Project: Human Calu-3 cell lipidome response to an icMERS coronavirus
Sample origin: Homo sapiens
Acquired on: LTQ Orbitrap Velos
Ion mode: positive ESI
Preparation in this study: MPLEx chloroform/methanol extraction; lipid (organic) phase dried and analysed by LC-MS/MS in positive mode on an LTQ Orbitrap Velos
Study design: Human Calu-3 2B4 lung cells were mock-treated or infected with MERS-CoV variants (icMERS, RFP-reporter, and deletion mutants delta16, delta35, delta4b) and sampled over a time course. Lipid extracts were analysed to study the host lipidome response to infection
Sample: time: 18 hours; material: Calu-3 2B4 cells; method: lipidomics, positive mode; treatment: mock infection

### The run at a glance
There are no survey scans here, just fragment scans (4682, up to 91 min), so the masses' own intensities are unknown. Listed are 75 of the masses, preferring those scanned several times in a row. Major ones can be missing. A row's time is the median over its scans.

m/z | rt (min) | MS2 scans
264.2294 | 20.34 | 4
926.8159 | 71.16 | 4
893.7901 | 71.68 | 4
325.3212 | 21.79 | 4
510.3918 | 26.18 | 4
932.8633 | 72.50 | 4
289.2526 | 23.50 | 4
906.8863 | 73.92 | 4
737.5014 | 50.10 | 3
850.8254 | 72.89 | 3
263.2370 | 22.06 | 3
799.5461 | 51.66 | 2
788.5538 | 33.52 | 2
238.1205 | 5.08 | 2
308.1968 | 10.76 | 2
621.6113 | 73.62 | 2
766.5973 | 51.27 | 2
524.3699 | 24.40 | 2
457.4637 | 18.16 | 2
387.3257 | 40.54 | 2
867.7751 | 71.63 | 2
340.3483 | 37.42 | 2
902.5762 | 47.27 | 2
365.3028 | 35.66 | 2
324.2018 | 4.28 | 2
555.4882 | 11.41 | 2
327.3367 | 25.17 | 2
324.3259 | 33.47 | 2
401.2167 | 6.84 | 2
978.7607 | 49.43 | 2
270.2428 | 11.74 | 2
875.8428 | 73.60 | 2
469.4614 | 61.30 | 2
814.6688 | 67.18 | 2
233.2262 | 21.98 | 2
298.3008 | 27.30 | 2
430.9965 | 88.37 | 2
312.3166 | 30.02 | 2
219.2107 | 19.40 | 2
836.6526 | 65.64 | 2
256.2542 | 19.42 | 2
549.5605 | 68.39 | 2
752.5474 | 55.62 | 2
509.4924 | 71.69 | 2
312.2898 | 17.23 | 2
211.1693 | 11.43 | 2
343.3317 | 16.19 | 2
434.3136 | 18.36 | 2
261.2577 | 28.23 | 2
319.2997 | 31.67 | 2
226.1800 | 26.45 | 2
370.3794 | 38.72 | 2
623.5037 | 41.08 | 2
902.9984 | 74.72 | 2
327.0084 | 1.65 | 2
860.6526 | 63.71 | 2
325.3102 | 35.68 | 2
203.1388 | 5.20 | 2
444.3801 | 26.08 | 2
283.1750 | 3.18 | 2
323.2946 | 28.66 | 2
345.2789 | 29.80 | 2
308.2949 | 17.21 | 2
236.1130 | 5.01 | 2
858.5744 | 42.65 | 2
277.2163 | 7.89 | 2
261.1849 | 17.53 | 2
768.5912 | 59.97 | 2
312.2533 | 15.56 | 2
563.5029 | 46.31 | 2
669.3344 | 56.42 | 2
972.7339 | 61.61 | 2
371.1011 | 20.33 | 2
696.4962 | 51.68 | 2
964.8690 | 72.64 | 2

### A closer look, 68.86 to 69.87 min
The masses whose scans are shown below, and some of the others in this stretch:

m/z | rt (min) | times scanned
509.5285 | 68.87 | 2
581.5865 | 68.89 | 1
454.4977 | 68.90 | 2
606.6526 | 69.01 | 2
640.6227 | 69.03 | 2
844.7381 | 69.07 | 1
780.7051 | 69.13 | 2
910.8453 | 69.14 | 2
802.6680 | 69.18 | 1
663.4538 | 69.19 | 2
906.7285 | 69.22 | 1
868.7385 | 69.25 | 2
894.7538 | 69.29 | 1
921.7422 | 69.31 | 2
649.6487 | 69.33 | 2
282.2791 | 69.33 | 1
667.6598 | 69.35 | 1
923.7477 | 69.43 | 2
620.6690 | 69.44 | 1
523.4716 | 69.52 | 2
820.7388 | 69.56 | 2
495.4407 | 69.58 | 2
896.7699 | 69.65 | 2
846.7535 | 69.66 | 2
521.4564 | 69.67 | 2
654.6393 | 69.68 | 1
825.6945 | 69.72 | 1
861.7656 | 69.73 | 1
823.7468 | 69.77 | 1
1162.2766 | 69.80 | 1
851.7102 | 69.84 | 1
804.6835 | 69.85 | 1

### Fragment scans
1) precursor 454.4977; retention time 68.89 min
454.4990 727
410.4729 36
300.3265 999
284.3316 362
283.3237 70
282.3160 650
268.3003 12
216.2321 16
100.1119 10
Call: Ion C30H64NO+, likely [M]+ of C30H64NO; structure open.
Peak formulas, by exact mass: 282.3160: C19H40N+; 284.3316: C19H42N+; 300.3265: C19H42NO+; 454.4990: C30H64NO+ precursor

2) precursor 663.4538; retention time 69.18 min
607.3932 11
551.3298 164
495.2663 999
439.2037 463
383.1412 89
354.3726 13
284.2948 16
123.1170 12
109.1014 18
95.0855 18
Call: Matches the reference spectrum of Tris(2,4-di-tert-butylphenyl)phosphate. Formula C42H63O4P, ion [M+H]+, structure CC(C)(C)c1ccc(OP(=O)(Oc2ccc(C(C)(C)C)cc2C(C)(C)C)Oc2ccc(C(C)(C)C)cc2C(C)(C)C)c(C(C)(C)C)c1.
Peak formulas, by exact mass: 383.1412: C22H24O4P+; 439.2037: C26H32O4P+; 495.2663: C30H40O4P+; 551.3298: C34H48O4P+; 607.3932: C38H56O4P+

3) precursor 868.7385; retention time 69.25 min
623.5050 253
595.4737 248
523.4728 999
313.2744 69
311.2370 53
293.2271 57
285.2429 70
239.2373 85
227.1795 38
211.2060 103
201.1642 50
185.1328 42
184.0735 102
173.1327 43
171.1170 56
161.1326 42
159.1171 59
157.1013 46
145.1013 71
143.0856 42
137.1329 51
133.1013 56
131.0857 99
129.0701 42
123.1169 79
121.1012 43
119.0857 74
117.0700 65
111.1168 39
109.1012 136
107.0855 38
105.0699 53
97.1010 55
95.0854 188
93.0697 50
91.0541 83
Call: triacylglycerol; TG 52:6; C55H94O6; [M+NH4]+.
Peak formulas, by exact mass: 91.0541: C7H7+; 93.0697: C7H9+; 95.0854: C7H11+; 97.1010: C7H13+; 105.0699: C8H9+; 109.1012: C8H13+; 117.0700: C9H9+; 119.0857: C9H11+; 121.1012: C9H13+; 123.1169: C9H15+; 129.0701: C10H9+; 131.0857: C10H11+; 133.1013: C10H13+; 137.1329: C10H17+; 143.0856: C11H11+; 145.1013: C11H13+; 157.1013: C12H13+; 159.1171: C12H15+; 161.1326: C12H17+; 171.1170: C13H15+; 173.1327: C13H17+; 185.1328: C14H17+; 201.1642: C15H21+; 211.2060: C14H27O+; 239.2373: C16H31O+; 285.2429: C17H33O3+; 293.2271: C22H29+; 311.2370: C22H31O+; 313.2744: C19H37O3+; 523.4728: C33H63O4+; 595.4737: C39H63O4+; 623.5050: C41H67O4+

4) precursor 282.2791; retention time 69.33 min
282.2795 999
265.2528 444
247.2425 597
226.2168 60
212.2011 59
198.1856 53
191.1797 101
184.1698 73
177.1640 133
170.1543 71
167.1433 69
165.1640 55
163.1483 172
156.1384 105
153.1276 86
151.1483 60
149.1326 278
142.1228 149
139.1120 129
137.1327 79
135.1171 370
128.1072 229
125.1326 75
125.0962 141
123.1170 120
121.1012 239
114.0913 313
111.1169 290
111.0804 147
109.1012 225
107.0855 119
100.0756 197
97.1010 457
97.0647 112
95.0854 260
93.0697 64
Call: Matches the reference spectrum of FA 18:1 amide: C18H35NO, ion [M+H]+. Class: fatty acid amide.
Peak formulas, by exact mass: 93.0697: C7H9+; 95.0854: C7H11+; 97.0647: C6H9O+; 97.1010: C7H13+; 100.0756: C5H10NO+; 107.0855: C8H11+; 109.1012: C8H13+; 111.0804: C7H11O+; 111.1169: C8H15+; 114.0913: C6H12NO+; 121.1012: C9H13+; 123.1170: C9H15+; 125.0962: C8H13O+; 125.1326: C9H17+; 128.1072: C7H14NO+; 135.1171: C10H15+; 137.1327: C10H17+; 139.1120: C9H15O+; 142.1228: C8H16NO+; 149.1326: C11H17+; 151.1483: C11H19+; 153.1276: C10H17O+; 156.1384: C9H18NO+; 165.1640: C12H21+; 167.1433: C11H19O+; 170.1543: C10H20NO+; 184.1698: C11H22NO+; 198.1856: C12H24NO+; 212.2011: C13H26NO+; 226.2168: C14H28NO+; 247.2425: C18H31+; 265.2528: C18H33O+; 282.2795: C18H36NO+ precursor

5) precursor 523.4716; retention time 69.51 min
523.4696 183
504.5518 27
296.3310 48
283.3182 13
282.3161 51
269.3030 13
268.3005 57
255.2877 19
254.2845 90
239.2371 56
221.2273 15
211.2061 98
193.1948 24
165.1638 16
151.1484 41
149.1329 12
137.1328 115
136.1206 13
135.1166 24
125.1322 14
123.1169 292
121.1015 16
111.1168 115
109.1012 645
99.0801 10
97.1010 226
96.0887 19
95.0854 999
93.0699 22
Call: Best ion formula, uncertain: C33H63O4+.
Peak formulas, by exact mass: 95.0854: C7H11+; 97.1010: C7H13+; 109.1012: C8H13+; 111.1168: C8H15+; 123.1169: C9H15+; 137.1328: C10H17+; 151.1484: C11H19+; 211.2061: C14H27O+; 239.2371: C16H31O+; 523.4696: C33H63O4+ precursor

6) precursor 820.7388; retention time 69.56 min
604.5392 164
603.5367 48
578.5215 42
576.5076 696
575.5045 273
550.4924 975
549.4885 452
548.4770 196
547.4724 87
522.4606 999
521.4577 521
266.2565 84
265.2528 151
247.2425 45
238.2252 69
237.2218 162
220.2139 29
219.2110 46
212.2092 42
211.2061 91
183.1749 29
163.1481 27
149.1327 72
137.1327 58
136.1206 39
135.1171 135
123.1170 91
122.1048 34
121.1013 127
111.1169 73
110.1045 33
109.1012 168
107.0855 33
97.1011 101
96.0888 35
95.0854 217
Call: [M+NH4]+ of TG 48:2, C51H94O6 (rule-based lipid annotation).
Peak formulas, by exact mass: 95.0854: C7H11+; 97.1011: C7H13+; 109.1012: C8H13+; 111.1169: C8H15+; 121.1013: C9H13+; 123.1170: C9H15+; 135.1171: C10H15+; 137.1327: C10H17+; 149.1327: C11H17+; 211.2061: C14H27O+; 219.2110: C16H27+; 237.2218: C16H29O+; 247.2425: C18H31+; 265.2528: C18H33O+; 521.4577: C33H61O4+; 547.4724: C35H63O4+; 549.4885: C35H65O4+; 575.5045: C37H67O4+; 603.5367: C39H71O4+

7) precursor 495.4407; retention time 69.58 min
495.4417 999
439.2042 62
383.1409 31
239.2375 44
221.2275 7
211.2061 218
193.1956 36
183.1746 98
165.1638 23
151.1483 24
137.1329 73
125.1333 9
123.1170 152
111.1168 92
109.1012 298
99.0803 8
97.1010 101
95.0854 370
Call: The ion is C31H59O4+. Likely class: Glycerolipids.
Peak formulas, by exact mass: 95.0854: C7H11+; 97.1010: C7H13+; 109.1012: C8H13+; 111.1168: C8H15+; 123.1170: C9H15+; 137.1329: C10H17+; 151.1483: C11H19+; 165.1638: C12H21+; 183.1746: C12H23O+; 193.1956: C14H25+; 211.2061: C14H27O+; 239.2375: C16H31O+; 495.4417: C31H59O4+ precursor

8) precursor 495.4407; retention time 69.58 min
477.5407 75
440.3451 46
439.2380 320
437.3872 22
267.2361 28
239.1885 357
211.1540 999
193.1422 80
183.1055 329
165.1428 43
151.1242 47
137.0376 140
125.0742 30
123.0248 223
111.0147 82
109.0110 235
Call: The ion is C31H59O4+. This scan alone may not settle the call.

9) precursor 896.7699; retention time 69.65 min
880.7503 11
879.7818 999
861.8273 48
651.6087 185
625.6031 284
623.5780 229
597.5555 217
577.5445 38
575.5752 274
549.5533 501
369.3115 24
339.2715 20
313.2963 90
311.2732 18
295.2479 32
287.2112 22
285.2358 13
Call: Best ion formula, uncertain: C57H102NO6+.

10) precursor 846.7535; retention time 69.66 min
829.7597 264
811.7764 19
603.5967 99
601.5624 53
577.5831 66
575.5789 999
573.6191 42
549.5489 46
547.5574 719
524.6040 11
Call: Best ion formula, uncertain: C53H100NO6+.
Peak formulas, by exact mass: 575.5789: C39H75O2+

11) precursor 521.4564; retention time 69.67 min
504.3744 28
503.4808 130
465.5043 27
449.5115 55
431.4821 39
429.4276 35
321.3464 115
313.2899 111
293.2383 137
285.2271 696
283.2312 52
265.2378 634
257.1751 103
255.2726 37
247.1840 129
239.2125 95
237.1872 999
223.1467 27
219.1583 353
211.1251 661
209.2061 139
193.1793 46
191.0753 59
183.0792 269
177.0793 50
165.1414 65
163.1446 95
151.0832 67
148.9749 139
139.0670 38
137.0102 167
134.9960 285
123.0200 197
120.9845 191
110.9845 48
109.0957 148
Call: The ion is C33H61O4+. This scan alone may not settle the call.

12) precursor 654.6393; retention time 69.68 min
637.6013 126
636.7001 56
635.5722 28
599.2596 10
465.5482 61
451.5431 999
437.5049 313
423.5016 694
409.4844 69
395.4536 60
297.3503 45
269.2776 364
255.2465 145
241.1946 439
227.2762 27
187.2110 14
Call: Best ion formula, uncertain: C41H84NO4+. This scan alone may not settle the call.

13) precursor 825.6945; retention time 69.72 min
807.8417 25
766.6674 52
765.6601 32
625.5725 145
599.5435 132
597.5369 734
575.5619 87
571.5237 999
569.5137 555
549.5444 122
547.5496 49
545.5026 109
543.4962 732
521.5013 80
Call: Best ion formula, uncertain: C51H94NaO6+. This scan alone may not settle the call.

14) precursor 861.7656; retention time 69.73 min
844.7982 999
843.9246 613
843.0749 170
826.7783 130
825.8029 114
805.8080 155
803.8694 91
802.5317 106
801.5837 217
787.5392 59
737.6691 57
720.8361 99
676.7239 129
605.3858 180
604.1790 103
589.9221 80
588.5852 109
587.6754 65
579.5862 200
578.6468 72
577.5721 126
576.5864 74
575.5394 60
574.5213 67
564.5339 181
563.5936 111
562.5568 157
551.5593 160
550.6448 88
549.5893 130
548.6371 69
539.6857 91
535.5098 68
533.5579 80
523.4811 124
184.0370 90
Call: Best ion formula, uncertain: C53H101N2O6+. Another ion of the same compound would help confirm this.

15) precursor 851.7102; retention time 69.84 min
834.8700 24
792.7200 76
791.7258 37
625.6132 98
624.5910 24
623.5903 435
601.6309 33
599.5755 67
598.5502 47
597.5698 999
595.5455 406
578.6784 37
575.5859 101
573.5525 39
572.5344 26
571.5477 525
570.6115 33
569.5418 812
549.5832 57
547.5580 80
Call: Best ion formula, uncertain: C53H96NaO6+. This scan alone may not settle the call.

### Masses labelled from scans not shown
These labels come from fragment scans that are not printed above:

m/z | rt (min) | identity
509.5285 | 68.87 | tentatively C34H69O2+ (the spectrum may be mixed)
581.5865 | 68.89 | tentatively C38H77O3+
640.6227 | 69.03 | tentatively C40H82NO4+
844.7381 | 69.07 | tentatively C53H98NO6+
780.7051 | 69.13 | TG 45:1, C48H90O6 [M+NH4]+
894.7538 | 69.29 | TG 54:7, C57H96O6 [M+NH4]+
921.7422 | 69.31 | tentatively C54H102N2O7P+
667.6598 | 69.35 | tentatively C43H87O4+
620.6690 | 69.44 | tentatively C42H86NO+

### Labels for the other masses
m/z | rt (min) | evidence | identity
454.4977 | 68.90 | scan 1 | probably C30H64NO [M]+
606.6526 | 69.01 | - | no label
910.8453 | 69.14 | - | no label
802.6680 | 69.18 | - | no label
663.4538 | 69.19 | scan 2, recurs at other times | putatively Tris(2,4-di-tert-butylphenyl)phosphate, C42H63O4P [M+H]+, usually a lab contaminant (perhaps background, or a peak's tail)
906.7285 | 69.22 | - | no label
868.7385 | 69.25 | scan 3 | TG 52:6, C55H94O6 [M+NH4]+
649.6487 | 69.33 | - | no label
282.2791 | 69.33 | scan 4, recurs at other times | putatively FA 18:1 amide, C18H35NO [M+H]+, usually a lab contaminant (perhaps background, or a peak's tail)
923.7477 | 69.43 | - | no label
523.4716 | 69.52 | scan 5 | tentatively C33H63O4+
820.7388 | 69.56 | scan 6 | TG 48:2, C51H94O6 [M+NH4]+
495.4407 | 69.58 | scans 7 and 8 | C31H59O4+
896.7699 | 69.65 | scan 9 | tentatively C57H102NO6+
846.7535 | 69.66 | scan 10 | tentatively C53H100NO6+
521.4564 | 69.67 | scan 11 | probably C33H61O4+
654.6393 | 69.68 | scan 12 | tentatively C41H84NO4+
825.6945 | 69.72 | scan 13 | tentatively C51H94NaO6+
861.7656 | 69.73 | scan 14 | tentatively C53H101N2O6+
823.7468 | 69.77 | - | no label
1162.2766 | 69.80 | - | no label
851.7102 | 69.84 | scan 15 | tentatively C53H96NaO6+
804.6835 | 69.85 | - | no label